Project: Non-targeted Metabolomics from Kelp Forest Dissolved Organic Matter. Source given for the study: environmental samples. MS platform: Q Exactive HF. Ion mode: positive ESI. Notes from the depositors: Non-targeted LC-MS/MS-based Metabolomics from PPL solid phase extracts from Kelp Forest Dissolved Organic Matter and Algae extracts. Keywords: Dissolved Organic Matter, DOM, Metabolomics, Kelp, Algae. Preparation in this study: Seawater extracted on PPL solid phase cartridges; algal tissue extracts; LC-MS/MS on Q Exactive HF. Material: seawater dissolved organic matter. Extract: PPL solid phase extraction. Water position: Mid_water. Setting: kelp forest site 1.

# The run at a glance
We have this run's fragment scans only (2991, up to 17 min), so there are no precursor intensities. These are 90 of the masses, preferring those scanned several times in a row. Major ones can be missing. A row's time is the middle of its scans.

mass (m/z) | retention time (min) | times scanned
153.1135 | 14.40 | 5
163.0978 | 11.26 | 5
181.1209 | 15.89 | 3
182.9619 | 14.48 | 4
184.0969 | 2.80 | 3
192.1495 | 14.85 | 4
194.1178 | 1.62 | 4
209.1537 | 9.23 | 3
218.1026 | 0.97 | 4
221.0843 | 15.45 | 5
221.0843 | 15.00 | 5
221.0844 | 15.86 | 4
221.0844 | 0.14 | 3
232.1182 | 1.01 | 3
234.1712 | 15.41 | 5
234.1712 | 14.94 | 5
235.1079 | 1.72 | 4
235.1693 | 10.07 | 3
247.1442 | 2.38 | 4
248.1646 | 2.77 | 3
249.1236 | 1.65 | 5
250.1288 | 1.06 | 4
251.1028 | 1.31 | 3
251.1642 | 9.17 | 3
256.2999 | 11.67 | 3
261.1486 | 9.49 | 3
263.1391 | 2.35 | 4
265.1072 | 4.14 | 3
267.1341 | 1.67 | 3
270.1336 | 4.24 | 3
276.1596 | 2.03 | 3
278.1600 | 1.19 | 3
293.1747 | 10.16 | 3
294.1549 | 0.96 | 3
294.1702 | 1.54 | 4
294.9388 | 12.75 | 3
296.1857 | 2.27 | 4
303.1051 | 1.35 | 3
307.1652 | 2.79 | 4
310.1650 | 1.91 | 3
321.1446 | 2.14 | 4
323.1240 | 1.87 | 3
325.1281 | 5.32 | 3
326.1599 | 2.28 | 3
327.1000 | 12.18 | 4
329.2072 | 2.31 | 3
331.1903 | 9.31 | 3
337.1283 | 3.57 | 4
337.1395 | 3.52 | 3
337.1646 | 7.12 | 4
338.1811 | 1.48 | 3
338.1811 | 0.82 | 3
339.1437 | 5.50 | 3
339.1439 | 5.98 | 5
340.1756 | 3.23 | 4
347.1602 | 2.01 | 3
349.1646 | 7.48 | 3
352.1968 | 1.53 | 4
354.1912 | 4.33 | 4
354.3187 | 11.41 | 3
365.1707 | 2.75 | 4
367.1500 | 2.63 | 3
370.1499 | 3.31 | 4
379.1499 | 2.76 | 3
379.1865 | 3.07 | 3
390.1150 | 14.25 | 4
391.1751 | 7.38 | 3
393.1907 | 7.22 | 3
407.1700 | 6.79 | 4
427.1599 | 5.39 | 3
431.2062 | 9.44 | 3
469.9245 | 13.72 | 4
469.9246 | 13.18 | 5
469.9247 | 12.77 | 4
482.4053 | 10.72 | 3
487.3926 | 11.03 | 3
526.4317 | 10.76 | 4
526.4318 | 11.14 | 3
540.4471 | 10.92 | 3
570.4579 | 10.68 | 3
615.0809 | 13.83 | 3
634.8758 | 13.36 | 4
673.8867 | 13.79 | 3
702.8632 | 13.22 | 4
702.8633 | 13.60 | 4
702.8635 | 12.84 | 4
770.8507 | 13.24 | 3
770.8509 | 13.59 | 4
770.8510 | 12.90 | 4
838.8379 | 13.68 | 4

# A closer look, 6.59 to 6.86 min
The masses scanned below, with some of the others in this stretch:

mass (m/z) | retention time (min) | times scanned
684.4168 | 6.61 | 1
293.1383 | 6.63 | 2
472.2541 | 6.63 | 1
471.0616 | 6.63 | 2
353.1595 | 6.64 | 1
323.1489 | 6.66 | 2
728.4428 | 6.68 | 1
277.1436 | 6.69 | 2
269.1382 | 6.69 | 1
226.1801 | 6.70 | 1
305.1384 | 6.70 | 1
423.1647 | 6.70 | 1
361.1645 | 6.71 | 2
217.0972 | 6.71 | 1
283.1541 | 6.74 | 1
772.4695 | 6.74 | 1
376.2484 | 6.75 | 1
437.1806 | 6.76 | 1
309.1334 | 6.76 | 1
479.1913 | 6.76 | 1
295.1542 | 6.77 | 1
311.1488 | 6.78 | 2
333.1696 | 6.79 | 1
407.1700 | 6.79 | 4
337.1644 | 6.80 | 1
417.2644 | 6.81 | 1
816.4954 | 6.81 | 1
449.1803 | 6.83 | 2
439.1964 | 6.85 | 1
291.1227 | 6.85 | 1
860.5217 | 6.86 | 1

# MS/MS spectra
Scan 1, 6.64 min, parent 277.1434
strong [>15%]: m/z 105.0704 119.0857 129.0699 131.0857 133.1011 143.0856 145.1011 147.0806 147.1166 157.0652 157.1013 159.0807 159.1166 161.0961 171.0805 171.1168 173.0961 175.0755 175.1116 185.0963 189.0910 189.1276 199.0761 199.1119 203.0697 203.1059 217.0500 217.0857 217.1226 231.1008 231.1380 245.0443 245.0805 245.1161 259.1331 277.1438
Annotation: Ion formula C16H21O4+; adduct and structure open.
Fragment ions:
- 105.0704 C8H9+ (C8H12O4 lost)
- 119.0857 C9H11+ (C7H10O4 lost)
- 129.0699 C10H9+ (C6H12O4 lost)
- 131.0857 C10H11+ (C6H10O4 lost)
- 133.1011 C10H13+ (C6H8O4 lost)
- 143.0856 C11H11+ (C5H10O4 lost)
- 145.1011 C11H13+ (C5H8O4 lost)
- 147.0806 C10H11O+ (C6H10O3 lost)
- 147.1166 C11H15+ (C5H6O4 lost)
- 157.0652 C11H9O+ (C5H12O3 lost)
- 157.1013 C12H13+ (C4H8O4 lost)
- 159.0807 C11H11O+ (C5H10O3 lost)
- 159.1166 C12H15+ (C4H6O4 lost)
- 161.0961 C11H13O+ (C5H8O3 lost)
- 171.0805 C12H11O+ (C4H10O3 lost)
- 171.1168 C13H15+ (C3H6O4 lost)
- 173.0961 C12H13O+ (C4H8O3 lost)
- 175.0755 C11H11O2+ (C5H10O2 lost)
- 175.1116 C12H15O+ (C4H6O3 lost)
- 185.0963 C13H13O+ (C3H8O3 lost)
- 189.0910 C12H13O2+ (C4H8O2 lost)
- 189.1276 C13H17O+ (C3H4O3 lost)
- 199.0761 C13H11O2+
- 199.1119 C14H15O+ (C2H6O3 lost)
- 217.0857 C13H13O3+ (C3H8O lost)
- 217.1226 C14H17O2+ (C2H4O2 lost)
- 231.1380 C15H19O2+ (CH2O2 lost)
- 259.1331 C16H19O3+ (H2O lost)
- 277.1438 precursor

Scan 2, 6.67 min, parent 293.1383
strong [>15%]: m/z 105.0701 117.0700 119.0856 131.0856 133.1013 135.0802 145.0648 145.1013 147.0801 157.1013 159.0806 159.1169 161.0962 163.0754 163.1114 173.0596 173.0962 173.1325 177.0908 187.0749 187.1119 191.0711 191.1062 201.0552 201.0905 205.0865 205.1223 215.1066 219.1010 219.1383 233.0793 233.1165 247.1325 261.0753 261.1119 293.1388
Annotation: Ion formula C16H21O5+; adduct and structure open.
Fragment ions:
- 105.0701 C8H9+ (C8H12O5 lost)
- 117.0700 C9H9+ (C7H12O5 lost)
- 119.0856 C9H11+ (C7H10O5 lost)
- 131.0856 C10H11+ (C6H10O5 lost)
- 133.1013 C10H13+ (C6H8O5 lost)
- 135.0802 C9H11O+ (C7H10O4 lost)
- 145.0648 C10H9O+ (C6H12O4 lost)
- 145.1013 C11H13+ (C5H8O5 lost)
- 147.0801 C10H11O+ (C6H10O4 lost)
- 157.1013 C12H13+ (C4H8O5 lost)
- 159.0806 C11H11O+ (C5H10O4 lost)
- 159.1169 C12H15+ (C4H6O5 lost)
- 161.0962 C11H13O+ (C5H8O4 lost)
- 163.0754 C10H11O2+ (C6H10O3 lost)
- 163.1114 C11H15O+ (C5H6O4 lost)
- 173.0596 C11H9O2+ (C5H12O3 lost)
- 173.0962 C12H13O+ (C4H8O4 lost)
- 173.1325 C13H17+ (C3H4O5 lost)
- 177.0908 C11H13O2+ (C5H8O3 lost)
- 187.1119 C13H15O+ (C3H6O4 lost)
- 191.0711 C11H11O3+ (C5H10O2 lost)
- 205.0865 C12H13O3+ (C4H8O2 lost)
- 205.1223 C13H17O2+ (C3H4O3 lost)
- 215.1066 C14H15O2+ (C2H6O3 lost)
- 219.1383 C14H19O2+ (C2H2O3 lost)
- 261.1119 C15H17O4+ (CH4O lost)
- 293.1388 precursor

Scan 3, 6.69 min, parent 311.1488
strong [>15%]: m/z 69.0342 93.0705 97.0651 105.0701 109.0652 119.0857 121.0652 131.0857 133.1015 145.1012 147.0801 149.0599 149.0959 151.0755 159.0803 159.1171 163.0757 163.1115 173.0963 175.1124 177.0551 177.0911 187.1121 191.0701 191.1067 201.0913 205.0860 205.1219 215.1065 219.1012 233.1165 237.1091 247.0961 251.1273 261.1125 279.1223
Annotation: Likely formula C16H22O6 ([M+H]+, ion C16H23O6+).
Fragment ions:
- 69.0342 C4H5O+
- 93.0705 C7H9+
- 97.0651 C6H9O+
- 105.0701 C8H9+
- 109.0652 C7H9O+
- 119.0857 C9H11+ (C7H12O6 lost)
- 121.0652 C8H9O+ (C8H14O5 lost)
- 131.0857 C10H11+ (C6H12O6 lost)
- 133.1015 C10H13+ (C6H10O6 lost)
- 145.1012 C11H13+ (C5H10O6 lost)
- 147.0801 C10H11O+ (C6H12O5 lost)
- 149.0599 C9H9O2+ (C7H14O4 lost)
- 149.0959 C10H13O+ (C6H10O5 lost)
- 151.0755 C9H11O2+ (C7H12O4 lost)
- 159.0803 C11H11O+ (C5H12O5 lost)
- 159.1171 C12H15+ (C4H8O6 lost)
- 163.0757 C10H11O2+ (C6H12O4 lost)
- 163.1115 C11H15O+ (C5H8O5 lost)
- 173.0963 C12H13O+ (C4H10O5 lost)
- 175.1124 C12H15O+ (C4H8O5 lost)
- 177.0551 C10H9O3+ (C6H14O3 lost)
- 177.0911 C11H13O2+ (C5H10O4 lost)
- 187.1121 C13H15O+ (C3H8O5 lost)
- 191.0701 C11H11O3+ (C5H12O3 lost)
- 191.1067 C12H15O2+ (C4H8O4 lost)
- 201.0913 C13H13O2+
- 205.0860 C12H13O3+ (C4H10O3 lost)
- 205.1219 C13H17O2+ (C3H6O4 lost)
- 215.1065 C14H15O2+
- 219.1012 C13H15O3+ (C3H8O3 lost)
- 261.1125 C15H17O4+

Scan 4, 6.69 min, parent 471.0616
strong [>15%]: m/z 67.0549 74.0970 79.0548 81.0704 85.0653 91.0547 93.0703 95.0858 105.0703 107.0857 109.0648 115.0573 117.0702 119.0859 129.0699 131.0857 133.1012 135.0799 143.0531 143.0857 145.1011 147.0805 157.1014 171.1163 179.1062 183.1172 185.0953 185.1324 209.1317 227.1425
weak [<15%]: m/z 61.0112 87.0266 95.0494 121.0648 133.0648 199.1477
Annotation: Fragments with one fitting formula: 157.1014 C12H13+, 147.0805 C10H11O+, 145.1011 C11H13+, 143.0857 C11H11+, 133.1012 C10H13+, 133.0648 C9H9O+, 131.0857 C10H11+, 129.0699 C10H9+, 121.0648 C8H9O+, 119.0859 C9H11+, 117.0702 C9H9+, 109.0648 C7H9O+, 107.0857 C8H11+, 105.0703 C8H9+, 95.0858 C7H11+, 95.0494 C6H7O+, 93.0703 C7H9+, 91.0547 C7H7+, 85.0653 C5H9O+, 81.0704 C6H9+, 79.0548 C6H7+, 74.0970 C4H12N+, 67.0549 C5H7+. Commonly read as 91.0547 (benzyl or tropylium), though other structures fit. No confident formula. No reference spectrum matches.

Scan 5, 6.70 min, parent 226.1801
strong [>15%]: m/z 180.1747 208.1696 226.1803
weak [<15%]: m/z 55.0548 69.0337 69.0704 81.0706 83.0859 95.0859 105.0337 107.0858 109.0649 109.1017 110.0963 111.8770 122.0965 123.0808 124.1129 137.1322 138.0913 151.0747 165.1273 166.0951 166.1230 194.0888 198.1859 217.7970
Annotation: Likely formula C13H23NO2 ([M+H]+, ion C13H24NO2+).
Fragment ions:
- 69.0704 C5H9+ (C8H15NO2 lost)
- 83.0859 C6H11+ (C7H13NO2 lost)
- 95.0859 C7H11+ (C6H13NO2 lost)
- 107.0858 C8H11+ (C5H13NO2 lost)
- 110.0963 C7H12N+ (C6H12O2 lost)
- 138.0913 C8H12NO+ (C5H12O lost)
- 166.1230 C10H16NO+ (C3H8O lost)
- 180.1747 C12H22N+ (CH2O2 lost)
- 198.1859 C12H24NO+ (CO lost)
- 208.1696 C13H22NO+ (H2O lost)
- 226.1803 precursor

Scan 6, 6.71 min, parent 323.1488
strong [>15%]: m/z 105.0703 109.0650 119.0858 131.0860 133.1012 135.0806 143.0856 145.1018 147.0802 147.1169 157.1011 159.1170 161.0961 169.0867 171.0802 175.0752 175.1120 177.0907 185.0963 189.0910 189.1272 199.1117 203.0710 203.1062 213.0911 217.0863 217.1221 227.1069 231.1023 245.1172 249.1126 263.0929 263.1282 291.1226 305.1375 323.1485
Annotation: Likely formula C17H22O6 ([M+H]+, ion C17H23O6+).
Fragment ions:
- 105.0703 C8H9+
- 109.0650 C7H9O+
- 119.0858 C9H11+
- 131.0860 C10H11+ (C7H12O6 lost)
- 133.1012 C10H13+ (C7H10O6 lost)
- 135.0806 C9H11O+ (C8H12O5 lost)
- 143.0856 C11H11+ (C6H12O6 lost)
- 145.1018 C11H13+ (C6H10O6 lost)
- 147.0802 C10H11O+ (C7H12O5 lost)
- 147.1169 C11H15+ (C6H8O6 lost)
- 157.1011 C12H13+ (C5H10O6 lost)
- 159.1170 C12H15+ (C5H8O6 lost)
- 161.0961 C11H13O+ (C6H10O5 lost)
- 169.0867 C9H13O3+ (C8H10O3 lost)
- 171.0802 C12H11O+ (C5H12O5 lost)
- 175.0752 C11H11O2+ (C6H12O4 lost)
- 175.1120 C12H15O+ (C5H8O5 lost)
- 177.0907 C11H13O2+ (C6H10O4 lost)
- 185.0963 C13H13O+ (C4H10O5 lost)
- 189.0910 C12H13O2+ (C5H10O4 lost)
- 189.1272 C13H17O+ (C4H6O5 lost)
- 199.1117 C14H15O+ (C3H8O5 lost)
- 203.0710 C12H11O3+ (C5H12O3 lost)
- 203.1062 C13H15O2+ (C4H8O4 lost)
- 213.0911 C14H13O2+
- 217.0863 C13H13O3+ (C4H10O3 lost)
- 217.1221 C14H17O2+ (C3H6O4 lost)
- 227.1069 C15H15O2+
- 231.1023 C14H15O3+ (C3H8O3 lost)
- 245.1172 C15H17O3+ (C2H6O3 lost)
- 249.1126 C14H17O4+ (C3H6O2 lost)
- 263.0929 C14H15O5+ (C3H8O lost)
- 263.1282 C15H19O4+ (C2H4O2 lost)
- 291.1226 C16H19O5+ (CH4O lost)
- 323.1485 precursor

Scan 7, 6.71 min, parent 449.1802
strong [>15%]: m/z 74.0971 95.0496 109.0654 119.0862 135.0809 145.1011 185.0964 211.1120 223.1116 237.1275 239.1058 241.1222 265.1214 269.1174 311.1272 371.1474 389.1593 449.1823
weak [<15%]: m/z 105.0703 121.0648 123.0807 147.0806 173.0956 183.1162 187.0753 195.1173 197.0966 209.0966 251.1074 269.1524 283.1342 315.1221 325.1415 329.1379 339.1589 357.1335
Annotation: Precursor loses C2H4O2 to 389.1593, C6H12O6 to 269.1174. Fragments with one fitting formula: 145.1011 C11H13+, 135.0809 C9H11O+, 123.0807 C8H11O+, 121.0648 C8H9O+, 119.0862 C9H11+, 109.0654 C7H9O+, 105.0703 C8H9+, 95.0496 C6H7O+, 74.0971 C4H12N+. No confident formula. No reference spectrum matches.

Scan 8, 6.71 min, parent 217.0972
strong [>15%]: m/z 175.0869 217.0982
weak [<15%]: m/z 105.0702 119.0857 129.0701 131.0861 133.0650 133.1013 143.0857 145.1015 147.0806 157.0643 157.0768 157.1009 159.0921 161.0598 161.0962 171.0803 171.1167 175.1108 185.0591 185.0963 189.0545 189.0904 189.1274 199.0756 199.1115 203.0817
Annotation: Likely formula C12H12N2O2 ([M+H]+, ion C12H13N2O2+).
Fragment ions:
- 129.0701 C10H9+ (C2H4N2O2 lost)
- 143.0857 C11H11+ (CH2N2O2 lost)
- 157.0768 C10H9N2+ (C2H4O2 lost)
- 159.0921 C10H11N2+ (C2H2O2 lost)
- 175.0869 C10H11N2O+ (C2H2O lost)
- 203.0817 C11H11N2O2+ (CH2 lost)
- 217.0982 precursor

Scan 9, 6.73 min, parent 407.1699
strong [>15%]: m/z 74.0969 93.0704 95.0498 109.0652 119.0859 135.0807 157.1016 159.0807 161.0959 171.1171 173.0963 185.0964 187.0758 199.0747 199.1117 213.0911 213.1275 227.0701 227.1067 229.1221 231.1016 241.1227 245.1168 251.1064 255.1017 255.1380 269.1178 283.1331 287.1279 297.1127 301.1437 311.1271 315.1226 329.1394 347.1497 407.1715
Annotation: Likely formula C21H26O8 ([M+H]+, ion C21H27O8+).
Fragment ions:
- 93.0704 C7H9+
- 95.0498 C6H7O+
- 109.0652 C7H9O+
- 119.0859 C9H11+
- 135.0807 C9H11O+
- 157.1016 C12H13+
- 159.0807 C11H11O+
- 161.0959 C11H13O+
- 171.1171 C13H15+
- 173.0963 C12H13O+
- 185.0964 C13H13O+
- 187.0758 C12H11O2+
- 199.1117 C14H15O+
- 213.0911 C14H13O2+ (C7H14O6 lost)
- 213.1275 C15H17O+ (C6H10O7 lost)
- 227.0701 C14H11O3+ (C7H16O5 lost)
- 227.1067 C15H15O2+ (C6H12O6 lost)
- 229.1221 C15H17O2+ (C6H10O6 lost)
- 231.1016 C14H15O3+ (C7H12O5 lost)
- 241.1227 C16H17O2+ (C5H10O6 lost)
- 255.1017 C16H15O3+ (C5H12O5 lost)
- 255.1380 C17H19O2+ (C4H8O6 lost)
- 269.1178 C17H17O3+ (C4H10O5 lost)
- 283.1331 C18H19O3+ (C3H8O5 lost)
- 287.1279 C17H19O4+ (C4H8O4 lost)
- 297.1127 C18H17O4+
- 301.1437 C18H21O4+ (C3H6O4 lost)
- 315.1226 C18H19O5+ (C3H8O3 lost)
- 329.1394 C19H21O5+ (C2H6O3 lost)
- 347.1497 C19H23O6+ (C2H4O2 lost)
- 407.1715 precursor

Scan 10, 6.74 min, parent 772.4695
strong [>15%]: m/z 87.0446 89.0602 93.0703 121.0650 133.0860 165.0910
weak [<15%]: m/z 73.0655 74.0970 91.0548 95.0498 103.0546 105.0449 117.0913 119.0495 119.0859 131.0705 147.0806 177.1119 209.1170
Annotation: Likely OCCOCCOCCOCCOCCOCCOCCOCCOCCOCCOCCOCCOCCOCCOCCOc1ccccc1 (C36H66O16, [M+NH4]+).
Fragment ions:
- 87.0446 C4H7O2+
- 89.0602 C4H9O2+
- 91.0548 C7H7+
- 93.0703 C7H9+
- 95.0498 C6H7O+
- 103.0546 C8H7+
- 121.0650 C8H9O+
- 133.0860 C6H13O3+
- 147.0806 C10H11O+
- 165.0910 C10H13O2+
- 177.1119 C8H17O4+
- 209.1170 C12H17O3+
Candidates for C36H66O16 [M+NH4]+, with the chance of each:
- OCCOCCOCCOCCOCCOCCOCCOCCOCCOCCOCCOCCOCCOCCOCCOc1ccccc1 72%
- not listed 28%

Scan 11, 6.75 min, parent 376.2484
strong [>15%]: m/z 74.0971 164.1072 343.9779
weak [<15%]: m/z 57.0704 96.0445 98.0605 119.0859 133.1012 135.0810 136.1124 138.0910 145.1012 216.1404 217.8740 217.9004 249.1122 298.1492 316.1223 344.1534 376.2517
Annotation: Ion formula C22H34NO4+; adduct and structure open.
Fragment ions:
- 74.0971 C4H12N+
- 96.0445 C5H6NO+
- 164.1072 C10H14NO+
- 376.2517 precursor

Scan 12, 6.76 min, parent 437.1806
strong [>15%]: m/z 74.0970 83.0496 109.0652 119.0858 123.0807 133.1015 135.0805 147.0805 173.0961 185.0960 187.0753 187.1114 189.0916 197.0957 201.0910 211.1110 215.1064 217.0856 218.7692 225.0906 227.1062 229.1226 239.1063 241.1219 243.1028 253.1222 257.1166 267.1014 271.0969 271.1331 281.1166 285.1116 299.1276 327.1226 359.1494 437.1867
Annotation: Precursor loses C6H12O6 to 257.1166. Fragments with one fitting formula: 147.0805 C10H11O+, 135.0805 C9H11O+, 133.1015 C10H13+, 123.0807 C8H11O+, 119.0858 C9H11+, 109.0652 C7H9O+, 83.0496 C5H7O+, 74.0970 C4H12N+. No confident formula. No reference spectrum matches.

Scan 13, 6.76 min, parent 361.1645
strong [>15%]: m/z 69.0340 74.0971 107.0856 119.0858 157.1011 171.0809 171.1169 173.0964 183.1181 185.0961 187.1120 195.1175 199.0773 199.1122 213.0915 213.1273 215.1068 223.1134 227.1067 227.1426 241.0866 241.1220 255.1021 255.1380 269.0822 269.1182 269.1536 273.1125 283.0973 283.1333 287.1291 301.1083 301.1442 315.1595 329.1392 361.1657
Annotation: Likely formula C20H24O6 ([M+H]+, ion C20H25O6+).
Fragment ions:
- 69.0340 C4H5O+
- 107.0856 C8H11+
- 119.0858 C9H11+
- 157.1011 C12H13+
- 171.0809 C12H11O+ (C8H14O5 lost)
- 171.1169 C13H15+ (C7H10O6 lost)
- 173.0964 C12H13O+ (C8H12O5 lost)
- 183.1181 C14H15+ (C6H10O6 lost)
- 185.0961 C13H13O+ (C7H12O5 lost)
- 187.1120 C13H15O+ (C7H10O5 lost)
- 195.1175 C15H15+ (C5H10O6 lost)
- 199.1122 C14H15O+ (C6H10O5 lost)
- 213.0915 C14H13O2+ (C6H12O4 lost)
- 213.1273 C15H17O+ (C5H8O5 lost)
- 215.1068 C14H15O2+ (C6H10O4 lost)
- 227.1067 C15H15O2+ (C5H10O4 lost)
- 241.0866 C15H13O3+ (C5H12O3 lost)
- 241.1220 C16H17O2+ (C4H8O4 lost)
- 255.1021 C16H15O3+ (C4H10O3 lost)
- 255.1380 C17H19O2+ (C3H6O4 lost)
- 269.1182 C17H17O3+ (C3H8O3 lost)
- 269.1536 C18H21O2+ (C2H4O4 lost)
- 273.1125 C16H17O4+ (C4H8O2 lost)
- 283.0973 C17H15O4+
- 283.1333 C18H19O3+ (C2H6O3 lost)
- 287.1291 C17H19O4+ (C3H6O2 lost)
- 301.1083 C17H17O5+ (C3H8O lost)
- 301.1442 C18H21O4+ (C2H4O2 lost)
- 315.1595 C19H23O4+ (CH2O2 lost)
- 329.1392 C19H21O5+ (CH4O lost)
- 361.1657 precursor

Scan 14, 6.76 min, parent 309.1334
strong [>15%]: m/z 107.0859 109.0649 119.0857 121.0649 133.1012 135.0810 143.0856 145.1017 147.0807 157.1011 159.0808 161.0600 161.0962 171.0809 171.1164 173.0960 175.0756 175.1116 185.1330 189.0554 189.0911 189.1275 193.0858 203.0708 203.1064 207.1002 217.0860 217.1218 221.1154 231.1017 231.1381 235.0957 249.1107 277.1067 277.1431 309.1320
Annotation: Likely formula C16H20O6 ([M+H]+, ion C16H21O6+).
Fragment ions:
- 107.0859 C8H11+
- 109.0649 C7H9O+
- 119.0857 C9H11+ (C7H10O6 lost)
- 121.0649 C8H9O+ (C8H12O5 lost)
- 133.1012 C10H13+ (C6H8O6 lost)
- 135.0810 C9H11O+ (C7H10O5 lost)
- 143.0856 C11H11+ (C5H10O6 lost)
- 145.1017 C11H13+ (C5H8O6 lost)
- 147.0807 C10H11O+ (C6H10O5 lost)
- 157.1011 C12H13+ (C4H8O6 lost)
- 159.0808 C11H11O+ (C5H10O5 lost)
- 161.0600 C10H9O2+ (C6H12O4 lost)
- 161.0962 C11H13O+ (C5H8O5 lost)
- 171.0809 C12H11O+ (C4H10O5 lost)
- 171.1164 C13H15+ (C3H6O6 lost)
- 173.0960 C12H13O+ (C4H8O5 lost)
- 175.0756 C11H11O2+ (C5H10O4 lost)
- 175.1116 C12H15O+ (C4H6O5 lost)
- 185.1330 C14H17+ (C2H4O6 lost)
- 189.0554 C11H9O3+ (C5H12O3 lost)
- 189.0911 C12H13O2+ (C4H8O4 lost)
- 189.1275 C13H17O+ (C3H4O5 lost)
- 193.0858 C11H13O3+ (C5H8O3 lost)
- 203.0708 C12H11O3+ (C4H10O3 lost)
- 203.1064 C13H15O2+ (C3H6O4 lost)
- 217.0860 C13H13O3+ (C3H8O3 lost)
- 231.1017 C14H15O3+ (C2H6O3 lost)
- 231.1381 C15H19O2+ (CH2O4 lost)
- 309.1320 precursor

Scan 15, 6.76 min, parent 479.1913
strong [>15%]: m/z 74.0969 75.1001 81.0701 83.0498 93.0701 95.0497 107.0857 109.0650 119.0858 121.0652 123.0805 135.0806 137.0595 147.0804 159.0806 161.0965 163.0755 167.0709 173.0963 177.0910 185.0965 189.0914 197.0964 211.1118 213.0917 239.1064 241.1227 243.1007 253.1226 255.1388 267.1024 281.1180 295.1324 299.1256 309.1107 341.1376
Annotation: Fragments with one fitting formula: 167.0709 C9H11O3+, 159.0806 C11H11O+, 147.0804 C10H11O+, 135.0806 C9H11O+, 123.0805 C8H11O+, 121.0652 C8H9O+, 119.0858 C9H11+, 109.0650 C7H9O+, 107.0857 C8H11+, 95.0497 C6H7O+, 93.0701 C7H9+, 83.0498 C5H7O+, 81.0701 C6H9+, 74.0969 C4H12N+. No confident formula. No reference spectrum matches.

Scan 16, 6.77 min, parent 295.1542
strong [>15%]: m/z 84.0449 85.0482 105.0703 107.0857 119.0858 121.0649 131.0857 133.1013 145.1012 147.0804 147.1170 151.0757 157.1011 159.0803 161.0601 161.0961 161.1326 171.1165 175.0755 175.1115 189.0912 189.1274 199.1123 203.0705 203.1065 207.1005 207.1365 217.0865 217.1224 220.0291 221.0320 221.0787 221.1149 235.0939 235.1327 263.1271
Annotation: Ion formula C16H23O5+; adduct and structure open.
Fragment ions:
- 105.0703 C8H9+ (C8H14O5 lost)
- 107.0857 C8H11+ (C8H12O5 lost)
- 119.0858 C9H11+ (C7H12O5 lost)
- 121.0649 C8H9O+ (C8H14O4 lost)
- 131.0857 C10H11+ (C6H12O5 lost)
- 133.1013 C10H13+ (C6H10O5 lost)
- 145.1012 C11H13+ (C5H10O5 lost)
- 147.0804 C10H11O+ (C6H12O4 lost)
- 147.1170 C11H15+ (C5H8O5 lost)
- 151.0757 C9H11O2+ (C7H12O3 lost)
- 157.1011 C12H13+ (C4H10O5 lost)
- 159.0803 C11H11O+ (C5H12O4 lost)
- 161.0601 C10H9O2+ (C6H14O3 lost)
- 161.0961 C11H13O+ (C5H10O4 lost)
- 161.1326 C12H17+ (C4H6O5 lost)
- 171.1165 C13H15+ (C3H8O5 lost)
- 175.0755 C11H11O2+ (C5H12O3 lost)
- 175.1115 C12H15O+ (C4H8O4 lost)
- 189.0912 C12H13O2+ (C4H10O3 lost)
- 189.1274 C13H17O+ (C3H6O4 lost)
- 199.1123 C14H15O+
- 203.1065 C13H15O2+ (C3H8O3 lost)
- 217.0865 C13H13O3+
- 217.1224 C14H17O2+ (C2H6O3 lost)
- 235.1327 C14H19O3+ (C2H4O2 lost)

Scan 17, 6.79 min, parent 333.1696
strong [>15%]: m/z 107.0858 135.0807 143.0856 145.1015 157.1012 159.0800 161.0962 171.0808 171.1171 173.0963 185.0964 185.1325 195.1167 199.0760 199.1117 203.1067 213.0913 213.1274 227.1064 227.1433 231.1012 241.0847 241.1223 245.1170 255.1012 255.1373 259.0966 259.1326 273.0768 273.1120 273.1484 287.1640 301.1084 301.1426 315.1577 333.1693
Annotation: Ion formula C19H25O5+; adduct and structure open.
Fragment ions:
- 107.0858 C8H11+
- 135.0807 C9H11O+ (C10H14O4 lost)
- 143.0856 C11H11+ (C8H14O5 lost)
- 145.1015 C11H13+ (C8H12O5 lost)
- 157.1012 C12H13+ (C7H12O5 lost)
- 159.0800 C11H11O+ (C8H14O4 lost)
- 161.0962 C11H13O+ (C8H12O4 lost)
- 171.0808 C12H11O+ (C7H14O4 lost)
- 171.1171 C13H15+ (C6H10O5 lost)
- 173.0963 C12H13O+ (C7H12O4 lost)
- 185.0964 C13H13O+ (C6H12O4 lost)
- 185.1325 C14H17+ (C5H8O5 lost)
- 195.1167 C15H15+ (C4H10O5 lost)
- 199.0760 C13H11O2+ (C6H14O3 lost)
- 199.1117 C14H15O+ (C5H10O4 lost)
- 203.1067 C13H15O2+ (C6H10O3 lost)
- 213.0913 C14H13O2+ (C5H12O3 lost)
- 213.1274 C15H17O+ (C4H8O4 lost)
- 227.1064 C15H15O2+ (C4H10O3 lost)
- 227.1433 C16H19O+ (C3H6O4 lost)
- 241.1223 C16H17O2+ (C3H8O3 lost)
- 245.1170 C15H17O3+ (C4H8O2 lost)
- 259.0966 C15H15O4+ (C4H10O lost)
- 273.1120 C16H17O4+ (C3H8O lost)
- 273.1484 C17H21O3+ (C2H4O2 lost)
- 287.1640 C18H23O3+ (CH2O2 lost)
- 333.1693 precursor

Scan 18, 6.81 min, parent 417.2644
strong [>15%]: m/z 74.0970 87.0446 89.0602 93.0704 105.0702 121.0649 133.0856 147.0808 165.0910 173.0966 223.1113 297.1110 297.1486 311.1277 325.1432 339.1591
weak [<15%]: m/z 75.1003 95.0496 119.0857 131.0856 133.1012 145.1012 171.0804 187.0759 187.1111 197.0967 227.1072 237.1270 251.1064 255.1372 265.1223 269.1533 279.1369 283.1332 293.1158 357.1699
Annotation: Fragments with one fitting formula: 145.1012 C11H13+, 133.1012 C10H13+, 131.0856 C10H11+, 121.0649 C8H9O+, 119.0857 C9H11+, 105.0702 C8H9+, 95.0496 C6H7O+, 93.0704 C7H9+, 89.0602 C4H9O2+, 87.0446 C4H7O2+, 74.0970 C4H12N+. Commonly read as 89.0602 (polyethylene glycol unit), though other structures fit. No confident formula. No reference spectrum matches.

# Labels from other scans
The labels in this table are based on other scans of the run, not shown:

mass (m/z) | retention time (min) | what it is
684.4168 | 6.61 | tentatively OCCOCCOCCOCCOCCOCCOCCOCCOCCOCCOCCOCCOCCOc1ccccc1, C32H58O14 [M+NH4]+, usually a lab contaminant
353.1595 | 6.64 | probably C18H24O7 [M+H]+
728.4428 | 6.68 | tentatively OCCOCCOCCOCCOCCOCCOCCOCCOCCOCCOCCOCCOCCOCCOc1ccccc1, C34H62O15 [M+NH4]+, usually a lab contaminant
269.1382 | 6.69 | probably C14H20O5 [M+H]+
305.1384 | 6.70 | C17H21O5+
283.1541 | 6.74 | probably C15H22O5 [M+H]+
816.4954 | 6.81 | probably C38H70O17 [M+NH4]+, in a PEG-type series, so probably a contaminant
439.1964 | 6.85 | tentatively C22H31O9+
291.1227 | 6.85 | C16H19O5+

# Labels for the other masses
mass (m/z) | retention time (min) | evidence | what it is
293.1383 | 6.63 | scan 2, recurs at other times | C16H21O5+ (perhaps background, or a peak's tail)
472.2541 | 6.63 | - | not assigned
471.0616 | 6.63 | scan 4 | not assigned
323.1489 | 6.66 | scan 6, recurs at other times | probably C17H22O6 [M+H]+ (perhaps background, or a peak's tail)
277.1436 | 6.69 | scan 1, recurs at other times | C16H21O4+ (perhaps background, or a peak's tail)
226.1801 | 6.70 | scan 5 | probably C13H23NO2 [M+H]+
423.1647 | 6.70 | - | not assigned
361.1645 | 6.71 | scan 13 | probably C20H24O6 [M+H]+
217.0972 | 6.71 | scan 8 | probably C12H12N2O2 [M+H]+
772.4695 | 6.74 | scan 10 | likely OCCOCCOCCOCCOCCOCCOCCOCCOCCOCCOCCOCCOCCOCCOCCOc1ccccc1, C36H66O16 [M+NH4]+, usually a lab contaminant
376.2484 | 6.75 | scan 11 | C22H34NO4+
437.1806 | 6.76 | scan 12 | not assigned
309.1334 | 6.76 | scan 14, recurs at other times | probably C16H20O6 [M+H]+ (perhaps background, or a peak's tail)
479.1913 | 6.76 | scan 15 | not assigned
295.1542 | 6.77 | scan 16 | C16H23O5+
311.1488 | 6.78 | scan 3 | probably C16H22O6 [M+H]+
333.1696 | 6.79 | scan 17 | C19H25O5+
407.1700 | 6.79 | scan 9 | probably C21H26O8 [M+H]+
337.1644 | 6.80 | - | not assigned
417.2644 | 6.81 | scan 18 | not assigned
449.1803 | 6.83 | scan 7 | not assigned
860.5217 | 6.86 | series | likely a PEG-type polymer or detergent, in a series with steps of C2H4O